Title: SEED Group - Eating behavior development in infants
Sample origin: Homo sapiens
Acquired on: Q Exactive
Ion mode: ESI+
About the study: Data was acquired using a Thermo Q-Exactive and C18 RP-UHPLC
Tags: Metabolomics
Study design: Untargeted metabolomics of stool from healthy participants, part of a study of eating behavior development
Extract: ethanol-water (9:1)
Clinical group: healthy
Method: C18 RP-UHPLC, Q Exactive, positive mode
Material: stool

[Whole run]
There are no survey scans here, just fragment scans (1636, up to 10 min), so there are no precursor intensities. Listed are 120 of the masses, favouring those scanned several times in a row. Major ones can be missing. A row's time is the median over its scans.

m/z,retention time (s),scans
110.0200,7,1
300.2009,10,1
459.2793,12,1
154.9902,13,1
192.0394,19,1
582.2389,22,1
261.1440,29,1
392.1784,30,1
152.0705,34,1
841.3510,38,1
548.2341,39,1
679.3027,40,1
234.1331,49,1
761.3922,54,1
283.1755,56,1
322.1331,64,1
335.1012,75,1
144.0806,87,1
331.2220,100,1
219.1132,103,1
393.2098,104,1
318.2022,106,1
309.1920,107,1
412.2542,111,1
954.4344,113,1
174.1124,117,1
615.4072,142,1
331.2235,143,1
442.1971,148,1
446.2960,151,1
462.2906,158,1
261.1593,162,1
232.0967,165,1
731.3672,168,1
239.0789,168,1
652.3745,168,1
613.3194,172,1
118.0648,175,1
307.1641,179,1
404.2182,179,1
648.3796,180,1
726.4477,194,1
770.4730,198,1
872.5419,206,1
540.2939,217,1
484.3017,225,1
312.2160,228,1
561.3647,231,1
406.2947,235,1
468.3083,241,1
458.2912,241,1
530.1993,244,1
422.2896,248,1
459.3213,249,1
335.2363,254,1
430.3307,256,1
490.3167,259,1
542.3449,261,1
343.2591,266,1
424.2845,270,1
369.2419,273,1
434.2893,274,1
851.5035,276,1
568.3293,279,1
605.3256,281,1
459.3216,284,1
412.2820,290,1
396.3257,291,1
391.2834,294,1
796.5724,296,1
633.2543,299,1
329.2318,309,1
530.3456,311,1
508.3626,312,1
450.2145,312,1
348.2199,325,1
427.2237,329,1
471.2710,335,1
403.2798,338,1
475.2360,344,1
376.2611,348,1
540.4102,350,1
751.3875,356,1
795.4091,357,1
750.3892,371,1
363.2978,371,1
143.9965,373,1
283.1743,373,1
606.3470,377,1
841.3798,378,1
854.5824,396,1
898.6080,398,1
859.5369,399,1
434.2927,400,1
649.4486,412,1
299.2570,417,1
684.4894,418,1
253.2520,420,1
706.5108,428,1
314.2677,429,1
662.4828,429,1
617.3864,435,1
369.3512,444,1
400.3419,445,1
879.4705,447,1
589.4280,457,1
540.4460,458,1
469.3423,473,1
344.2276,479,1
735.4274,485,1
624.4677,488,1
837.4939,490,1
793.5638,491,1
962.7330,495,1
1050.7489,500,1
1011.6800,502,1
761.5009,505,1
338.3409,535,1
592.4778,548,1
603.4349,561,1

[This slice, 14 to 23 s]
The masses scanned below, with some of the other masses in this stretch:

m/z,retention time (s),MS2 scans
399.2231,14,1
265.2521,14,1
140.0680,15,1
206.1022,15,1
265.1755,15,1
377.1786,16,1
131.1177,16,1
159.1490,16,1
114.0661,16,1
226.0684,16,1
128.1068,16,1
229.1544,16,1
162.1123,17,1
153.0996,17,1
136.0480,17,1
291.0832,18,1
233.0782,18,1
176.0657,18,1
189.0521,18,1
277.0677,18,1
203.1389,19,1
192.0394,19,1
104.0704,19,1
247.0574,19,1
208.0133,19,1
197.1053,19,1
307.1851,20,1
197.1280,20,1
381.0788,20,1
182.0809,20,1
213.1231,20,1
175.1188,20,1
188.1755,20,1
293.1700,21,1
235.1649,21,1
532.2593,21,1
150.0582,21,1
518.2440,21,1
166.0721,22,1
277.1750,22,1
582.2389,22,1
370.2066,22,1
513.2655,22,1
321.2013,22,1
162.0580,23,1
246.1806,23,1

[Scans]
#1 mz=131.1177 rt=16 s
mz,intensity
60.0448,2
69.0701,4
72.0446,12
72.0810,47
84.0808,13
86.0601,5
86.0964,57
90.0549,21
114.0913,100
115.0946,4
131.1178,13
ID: Level 2: N-acetylputrescine | C6H14N2O | [M+H]+ | CC(=O)NCCCCN. (Organic acids and derivatives / Carboximidic acids and derivatives).
Fragment ions:
  131.1178 = C6H15N2O+ (precursor)
  114.0913 = C6H12NO+
  86.0964 = C5H12N+
  84.0808 = C5H10N+
  72.0810 = C4H10N+ from *CCCCN
  72.0446 = C3H6NO+
  60.0448 = C2H6NO+

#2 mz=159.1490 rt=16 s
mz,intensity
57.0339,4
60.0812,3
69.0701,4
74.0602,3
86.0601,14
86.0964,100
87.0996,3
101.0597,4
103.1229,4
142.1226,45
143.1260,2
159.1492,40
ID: Putatively C3:0 Cadaverine (C8H18N2O, [M+H]+): CCC(=O)NCCCCCN.
Fragment ions:
  159.1492 = C8H19N2O+ (precursor)
  142.1226 = C8H16NO+
  103.1229 = C5H15N2+ from *NCCCCCN
  86.0964 = C5H12N+ from *CCCCCN
  86.0601 = C4H8NO+ from *CNC(=O)CC
  74.0602 = C3H8NO+
  69.0701 = C5H9+
  60.0812 = C3H10N+
  57.0339 = C3H5O+

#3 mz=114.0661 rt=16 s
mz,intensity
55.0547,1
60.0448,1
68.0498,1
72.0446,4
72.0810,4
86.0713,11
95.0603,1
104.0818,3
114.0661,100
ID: The ion is C4H8N3O+.
Fragment ions:
  114.0661 = C4H8N3O+ (precursor)
  86.0713 = C3H8N3+
  72.0446 = C3H6NO+
  60.0448 = C2H6NO+
Candidates, with the chance of each:
  Creatinine, Cn1cc(O)nc1N as [M+H]+ 14%
  Creatine, CN(CC(=O)O)C(=N)N as [M+H-H2O]+ 12%
  something else 74%

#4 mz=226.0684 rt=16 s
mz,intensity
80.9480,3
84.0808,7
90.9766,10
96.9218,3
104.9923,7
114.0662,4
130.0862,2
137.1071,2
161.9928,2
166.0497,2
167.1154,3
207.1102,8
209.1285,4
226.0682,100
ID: Best ion formula, uncertain: C8H13NNaO5+. This scan alone may not settle the call.

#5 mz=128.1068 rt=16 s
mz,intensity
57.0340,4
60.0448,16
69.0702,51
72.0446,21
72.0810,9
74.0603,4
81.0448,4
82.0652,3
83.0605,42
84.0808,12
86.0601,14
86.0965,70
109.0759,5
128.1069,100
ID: The ion is C7H14NO+.
Fragment ions:
  128.1069 = C7H14NO+ (precursor)
  86.0965 = C5H12N+
  86.0601 = C4H8NO+
  84.0808 = C5H10N+
  82.0652 = C5H8N+
  74.0603 = C3H8NO+
  72.0810 = C4H10N+
  72.0446 = C3H6NO+
  69.0702 = C5H9+
  60.0448 = C2H6NO+
  57.0340 = C3H5O+

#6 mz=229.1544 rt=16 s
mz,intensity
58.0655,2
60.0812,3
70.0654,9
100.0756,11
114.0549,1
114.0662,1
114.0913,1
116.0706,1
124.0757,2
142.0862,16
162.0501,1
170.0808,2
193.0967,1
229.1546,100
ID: The ion is C11H21N2O3+. Class: Carboxylic acids and derivatives.
Fragment ions:
  229.1546 = C11H21N2O3+ (precursor)
  170.0808 = C8H12NO3+
  142.0862 = C7H12NO2+
  124.0757 = C7H10NO+
  116.0706 = C5H10NO2+
  114.0913 = C6H12NO+
  114.0549 = C5H8NO2+
  100.0756 = C5H10NO+
  70.0654 = C4H8N+
  60.0812 = C3H10N+
  58.0655 = C3H8N+

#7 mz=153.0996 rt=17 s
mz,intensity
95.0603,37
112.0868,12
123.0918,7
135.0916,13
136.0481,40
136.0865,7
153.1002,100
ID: Appears at about the same time as scan 1, and together they fit one molecule, C6H14N2O, as [M+H]+ there and [M+Na]+ here. The ion is then C6H14N2NaO+.

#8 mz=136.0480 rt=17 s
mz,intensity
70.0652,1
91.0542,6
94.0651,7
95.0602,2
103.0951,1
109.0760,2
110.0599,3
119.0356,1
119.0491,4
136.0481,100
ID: The ion is C4H7N3NaO+. Another ion of the same compound would help confirm this.

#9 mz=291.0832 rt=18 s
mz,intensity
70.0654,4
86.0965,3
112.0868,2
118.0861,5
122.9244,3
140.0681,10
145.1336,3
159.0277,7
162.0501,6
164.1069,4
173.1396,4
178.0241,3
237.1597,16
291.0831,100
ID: Small ions: 118.0861 C5H12NO2+, 112.0868 C5H10N3+, 86.0965 C5H12N+, 70.0654 C4H8N+. Possible markers: 86.0965 (leucine or isoleucine immonium), 70.0654 (proline immonium).

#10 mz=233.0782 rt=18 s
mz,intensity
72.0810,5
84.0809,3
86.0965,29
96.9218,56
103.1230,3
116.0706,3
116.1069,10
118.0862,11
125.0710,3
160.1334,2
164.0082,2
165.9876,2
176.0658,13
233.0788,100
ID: Small ions: 118.0862 C5H12NO2+, 116.1069 C6H14NO+, 86.0965 C5H12N+, 84.0809 C5H10N+, 72.0810 C4H10N+. Possible markers: 86.0965 (leucine or isoleucine immonium).

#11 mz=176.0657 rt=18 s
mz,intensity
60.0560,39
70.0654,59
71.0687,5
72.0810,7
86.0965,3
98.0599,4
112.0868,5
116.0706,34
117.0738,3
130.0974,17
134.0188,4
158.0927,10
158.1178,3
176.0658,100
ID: Small ions: 98.0599 C5H8NO+. Tentative formulas, best first: C5H10N3O4+, score 0.12.

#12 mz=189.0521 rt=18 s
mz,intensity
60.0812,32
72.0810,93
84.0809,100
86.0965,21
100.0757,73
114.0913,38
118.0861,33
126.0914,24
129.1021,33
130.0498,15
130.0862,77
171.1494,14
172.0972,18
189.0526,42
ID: Small ions: 130.0498 C5H8NO3+, 100.0757 C5H10NO+, 84.0809 C5H10N+, 72.0810 C4H10N+, 60.0812 C3H10N+. Possible markers: 84.0809 (lysine or pipecolate immonium).

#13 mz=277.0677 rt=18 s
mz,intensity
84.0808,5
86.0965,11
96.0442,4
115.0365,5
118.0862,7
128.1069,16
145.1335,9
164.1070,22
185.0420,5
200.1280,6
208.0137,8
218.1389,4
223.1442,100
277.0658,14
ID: Small ions: 128.1069 C7H14NO+, 118.0862 C5H12NO2+, 86.0965 C5H12N+.

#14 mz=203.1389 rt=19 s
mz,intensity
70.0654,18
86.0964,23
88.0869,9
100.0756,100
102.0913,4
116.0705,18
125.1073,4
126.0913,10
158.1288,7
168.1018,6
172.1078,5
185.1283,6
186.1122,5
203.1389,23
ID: The ion is C9H19N2O3+.
Fragment ions:
  203.1389 = C9H19N2O3+ (precursor)
  186.1122 = C9H16NO3+
  185.1283 = C9H17N2O2+
  168.1018 = C9H14NO2+
  126.0913 = C7H12NO+
  125.1073 = C7H13N2+
  116.0705 = C5H10NO2+
  102.0913 = C5H12NO+
  100.0756 = C5H10NO+
  86.0964 = C5H12N+
  70.0654 = C4H8N+

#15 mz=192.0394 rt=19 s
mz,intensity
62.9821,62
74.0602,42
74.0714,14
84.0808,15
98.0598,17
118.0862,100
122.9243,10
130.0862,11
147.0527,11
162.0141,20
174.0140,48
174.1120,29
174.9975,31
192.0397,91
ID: Unknown.

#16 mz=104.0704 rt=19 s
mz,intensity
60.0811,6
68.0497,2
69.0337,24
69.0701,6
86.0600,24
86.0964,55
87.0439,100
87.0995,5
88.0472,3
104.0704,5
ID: Likely gamma-Aminobutyric acid, NCCCC(=O)O (C4H9NO2, [M+H]+). Class: Carboxylic acids and derivatives.
Fragment ions:
  104.0704 = C4H10NO2+ (precursor)
  87.0439 = C4H7O2+
  86.0600 = C4H8NO+
  69.0337 = C4H5O+
  60.0811 = C3H10N+
Candidates for C4H9NO2 [M+H]+, with the chance of each:
  gamma-Aminobutyric acid, NCCCC(=O)O 75%
  something else 25%

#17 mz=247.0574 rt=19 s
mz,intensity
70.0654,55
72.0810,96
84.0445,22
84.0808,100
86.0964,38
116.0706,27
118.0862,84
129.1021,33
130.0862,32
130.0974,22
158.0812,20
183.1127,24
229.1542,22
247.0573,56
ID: Small ions: 158.0812 C7H12NO3+, 130.0974 C5H12N3O+, 130.0862 C6H12NO2+, 118.0862 C5H12NO2+, 116.0706 C5H10NO2+, 86.0964 C5H12N+, 84.0808 C5H10N+, 84.0445 C4H6NO+, 72.0810 C4H10N+, 70.0654 C4H8N+. Possible markers: 86.0964 (leucine or isoleucine immonium), 84.0808 (lysine or pipecolate immonium), 84.0445 (glutamate or glutamine fragment). Tentative formulas, best first: C9H15N2O2S2+, score 0.09.

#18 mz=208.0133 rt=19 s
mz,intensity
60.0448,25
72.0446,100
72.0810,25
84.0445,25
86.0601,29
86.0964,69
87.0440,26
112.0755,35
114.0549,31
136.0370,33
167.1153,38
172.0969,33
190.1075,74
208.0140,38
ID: Likely inorganic or metal-containing ion. This scan alone may not settle the call.

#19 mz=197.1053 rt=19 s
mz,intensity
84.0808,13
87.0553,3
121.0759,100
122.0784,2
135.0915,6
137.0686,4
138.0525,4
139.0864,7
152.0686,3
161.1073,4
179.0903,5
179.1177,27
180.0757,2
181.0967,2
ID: Appears at about the same time as scan 2, and together they fit one molecule, C8H18N2O, as [M+H]+ there and [M+K]+ here. Without that clue: Small ions: 135.0915 C8H11N2+, 121.0759 C7H9N2+, 84.0808 C5H10N+.

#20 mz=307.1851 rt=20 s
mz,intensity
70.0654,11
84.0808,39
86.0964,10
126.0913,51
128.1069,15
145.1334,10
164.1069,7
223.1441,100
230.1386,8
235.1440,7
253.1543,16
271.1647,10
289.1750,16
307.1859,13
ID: C13H27N2O6+; most likely C13H26N2O6 as [M+H]+. No structure assigned. Class: Organooxygen compounds.
Fragment ions:
  307.1859 = C13H27N2O6+ (precursor)
  289.1750 = C13H25N2O5+
  271.1647 = C13H23N2O4+
  253.1543 = C13H21N2O3+
  235.1440 = C13H19N2O2+
  230.1386 = C11H20NO4+
  223.1441 = C12H19N2O2+
  164.1069 = C10H14NO+
  145.1334 = C7H17N2O+
  128.1069 = C7H14NO+
  126.0913 = C7H12NO+
  86.0964 = C5H12N+
  84.0808 = C5H10N+
  70.0654 = C4H8N+
Candidates for C13H26N2O6 [M+H]+, with the chance of each:
  CC(=O)NCCCCCNCC(=O)C(O)C(O)C(O)CO (in silico) 18%
  CC(=O)NCCCCCNCC1(O)OC(CO)C(O)C1O (in silico) 3%
  something else 79%

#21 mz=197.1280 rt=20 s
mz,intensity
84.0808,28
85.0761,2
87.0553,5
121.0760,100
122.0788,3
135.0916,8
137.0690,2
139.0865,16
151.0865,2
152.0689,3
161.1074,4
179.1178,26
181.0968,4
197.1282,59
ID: The ion is C10H17N2O2+.
Fragment ions:
  197.1282 = C10H17N2O2+ (precursor)
  179.1178 = C10H15N2O+
  161.1074 = C10H13N2+
  139.0865 = C7H11N2O+
  135.0916 = C8H11N2+
  121.0760 = C7H9N2+
  87.0553 = C3H7N2O+
  84.0808 = C5H10N+

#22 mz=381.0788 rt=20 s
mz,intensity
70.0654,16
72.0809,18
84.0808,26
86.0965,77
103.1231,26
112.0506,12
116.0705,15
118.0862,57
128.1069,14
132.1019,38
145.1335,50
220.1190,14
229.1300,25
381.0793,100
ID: Small ions: 145.1335 C7H17N2O+, 132.1019 C6H14NO2+, 128.1069 C7H14NO+, 118.0862 C5H12NO2+, 116.0705 C5H10NO2+, 112.0506 C4H6N3O+, 103.1231 C5H15N2+, 86.0965 C5H12N+, 84.0808 C5H10N+, 72.0809 C4H10N+, 70.0654 C4H8N+. Possible markers: 86.0965 (leucine or isoleucine immonium), 84.0808 (lysine or pipecolate immonium), 70.0654 (proline immonium).

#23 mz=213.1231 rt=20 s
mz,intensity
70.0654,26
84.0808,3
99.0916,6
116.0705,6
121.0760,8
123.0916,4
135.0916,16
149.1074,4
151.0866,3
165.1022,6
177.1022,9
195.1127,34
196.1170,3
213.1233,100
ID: C10H17N2O3+; most likely C10H16N2O3 as [M+H]+. No structure assigned.
Fragment ions:
  213.1233 = C10H17N2O3+ (precursor)
  195.1127 = C10H15N2O2+
  177.1022 = C10H13N2O+
  165.1022 = C9H13N2O+
  151.0866 = C8H11N2O+
  149.1074 = C9H13N2+
  135.0916 = C8H11N2+
  123.0916 = C7H11N2+
  121.0760 = C7H9N2+
  116.0705 = C5H10NO2+
  99.0916 = C5H11N2+
  84.0808 = C5H10N+
  70.0654 = C4H8N+

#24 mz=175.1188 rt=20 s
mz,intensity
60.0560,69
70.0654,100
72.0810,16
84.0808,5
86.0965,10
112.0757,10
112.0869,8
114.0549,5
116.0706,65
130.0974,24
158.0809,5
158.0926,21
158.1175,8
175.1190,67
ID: Arginine, C6H14N4O2, [M+H]+, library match (level 2). SMILES C(=O)(O)C(N)CCCNC(=N)N. Compound class: Organic acids and derivatives > Carboxylic acids and derivatives.
Fragment ions:
  175.1190 = C6H15N4O2+ (precursor)
  158.0926 = C6H12N3O2+
  130.0974 = C5H12N3O+
  116.0706 = C5H10NO2+ from *CCCC(N)C(=O)O
  112.0869 = C5H10N3+
  72.0810 = C4H10N+
  70.0654 = C4H8N+

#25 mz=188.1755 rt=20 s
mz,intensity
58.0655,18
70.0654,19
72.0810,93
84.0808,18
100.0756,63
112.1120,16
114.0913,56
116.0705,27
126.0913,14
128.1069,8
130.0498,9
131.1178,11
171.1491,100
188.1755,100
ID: Best structure, with high confidence: N8-Acetylspermidine, CC(=O)NCCCCNCCCN (C9H21N3O, [M+H]+). Class: Carboximidic acids and derivatives.
Fragment ions:
  188.1755 = C9H22N3O+ (precursor)
  171.1491 = C9H19N2O+
  131.1178 = C6H15N2O+ from *NCCCCNC(C)=O
  128.1069 = C7H14NO+
  114.0913 = C6H12NO+ from *CCCCNC(C)=O
  112.1120 = C7H14N+
  100.0756 = C5H10NO+ from *CCCNC(C)=O
  84.0808 = C5H10N+
  72.0810 = C4H10N+
  70.0654 = C4H8N+
  58.0655 = C3H8N+
Candidates for C9H21N3O [M+H]+, with the chance of each:
  N8-Acetylspermidine, CC(=O)NCCCCNCCCN 93%
  something else 7%

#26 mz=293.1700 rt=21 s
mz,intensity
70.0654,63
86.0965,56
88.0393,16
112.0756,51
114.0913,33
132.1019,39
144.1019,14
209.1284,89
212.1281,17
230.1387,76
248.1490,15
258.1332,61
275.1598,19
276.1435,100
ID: C12H25N2O6+; most likely C12H24N2O6 as [M+H]+. No structure assigned. Class: Carboxylic acids and derivatives.
Fragment ions:
  276.1435 = C12H22NO6+
  275.1598 = C12H23N2O5+
  258.1332 = C12H20NO5+
  248.1490 = C11H22NO5+
  230.1387 = C11H20NO4+
  212.1281 = C11H18NO3+
  209.1284 = C11H17N2O2+
  144.1019 = C7H14NO2+
  132.1019 = C6H14NO2+
  114.0913 = C6H12NO+
  112.0756 = C6H10NO+
  88.0393 = C3H6NO2+
  86.0965 = C5H12N+
  70.0654 = C4H8N+

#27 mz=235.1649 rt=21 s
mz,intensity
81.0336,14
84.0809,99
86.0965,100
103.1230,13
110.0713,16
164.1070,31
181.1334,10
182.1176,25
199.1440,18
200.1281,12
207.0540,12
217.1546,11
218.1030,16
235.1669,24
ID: C10H23N2O4+; most likely C10H22N2O4 as [M+H]+. No structure assigned. Class: Organooxygen compounds.
Fragment ions:
  235.1669 = C10H23N2O4+ (precursor)
  217.1546 = C10H21N2O3+
  200.1281 = C10H18NO3+
  199.1440 = C10H19N2O2+
  182.1176 = C10H16NO2+
  181.1334 = C10H17N2O+
  164.1070 = C10H14NO+
  103.1230 = C5H15N2+
  86.0965 = C5H12N+
  84.0809 = C5H10N+
  81.0336 = C5H5O+
Candidates for C10H22N2O4 [M+H]+, with the chance of each:
  1-(5-aminopentylamino)-3,4,5-trihydroxypentan-2-one, NCCCCCNCC(=O)C(O)C(O)CO 39%
  NCCCCCNCC1OC(O)C(O)C1O (in silico) 3%
  something else 58%

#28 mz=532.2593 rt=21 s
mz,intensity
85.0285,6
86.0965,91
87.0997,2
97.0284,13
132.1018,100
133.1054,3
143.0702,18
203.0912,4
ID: Formula only (level 4): ion C21H42NO14+; adduct uncertain.
Fragment ions:
  203.0912 = C9H15O5+
  143.0702 = C7H11O3+
  97.0284 = C5H5O2+
  85.0285 = C4H5O2+

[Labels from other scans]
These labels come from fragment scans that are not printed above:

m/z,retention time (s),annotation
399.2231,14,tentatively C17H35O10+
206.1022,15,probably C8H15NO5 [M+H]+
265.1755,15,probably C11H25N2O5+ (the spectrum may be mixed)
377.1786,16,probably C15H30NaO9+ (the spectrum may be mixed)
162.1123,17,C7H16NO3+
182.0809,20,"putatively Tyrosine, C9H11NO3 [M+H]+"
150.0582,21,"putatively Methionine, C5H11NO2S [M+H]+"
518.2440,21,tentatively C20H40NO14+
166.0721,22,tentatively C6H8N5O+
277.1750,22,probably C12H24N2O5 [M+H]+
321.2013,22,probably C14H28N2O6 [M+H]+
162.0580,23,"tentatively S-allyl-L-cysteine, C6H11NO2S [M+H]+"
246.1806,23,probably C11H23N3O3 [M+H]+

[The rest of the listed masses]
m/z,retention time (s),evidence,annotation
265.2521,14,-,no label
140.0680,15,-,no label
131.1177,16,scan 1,"putatively N-acetylputrescine, C6H14N2O [M+H]+"
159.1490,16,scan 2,"putatively C3:0 Cadaverine, C8H18N2O [M+H]+"
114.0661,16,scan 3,C4H8N3O+
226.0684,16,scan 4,tentatively C8H13NNaO5+
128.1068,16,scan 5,C7H14NO+
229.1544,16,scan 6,C11H21N2O3+
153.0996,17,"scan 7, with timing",probably [M+Na]+ of the molecule that gives 131.1177 (putatively N-acetylputrescine)
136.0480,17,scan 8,probably C4H7N3NaO+
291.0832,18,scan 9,no label
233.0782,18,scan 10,no label
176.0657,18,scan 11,no label
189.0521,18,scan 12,no label
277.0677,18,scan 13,no label
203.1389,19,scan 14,C9H19N2O3+
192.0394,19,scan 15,no label
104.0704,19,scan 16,"likely gamma-Aminobutyric acid, C4H9NO2 [M+H]+"
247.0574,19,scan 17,no label
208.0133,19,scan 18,probably an inorganic or metal-containing ion
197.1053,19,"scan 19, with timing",probably [M+K]+ of the molecule that gives 159.1490 (putatively C3:0 Cadaverine)
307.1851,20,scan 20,probably C13H26N2O6 [M+H]+
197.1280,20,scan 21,C10H17N2O2+
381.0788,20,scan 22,no label
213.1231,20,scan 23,probably C10H16N2O3 [M+H]+
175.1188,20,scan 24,"putatively Arginine, C6H14N4O2 [M+H]+"
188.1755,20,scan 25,"N8-Acetylspermidine, C9H21N3O [M+H]+"
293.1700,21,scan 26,probably C12H24N2O6 [M+H]+
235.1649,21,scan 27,probably C10H22N2O4 [M+H]+
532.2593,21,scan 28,C21H42NO14+
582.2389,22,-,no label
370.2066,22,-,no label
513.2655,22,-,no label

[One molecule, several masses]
- At 16 s, 2 masses probably come from one molecule, putatively N-acetylputrescine (C6H14N2O): 131.1177 [M+H]+ and 153.0996 [M+Na]+.
- At 16 s, 2 masses probably come from one molecule, putatively C3:0 Cadaverine (C8H18N2O): 159.1490 [M+H]+ and 197.1053 [M+K]+.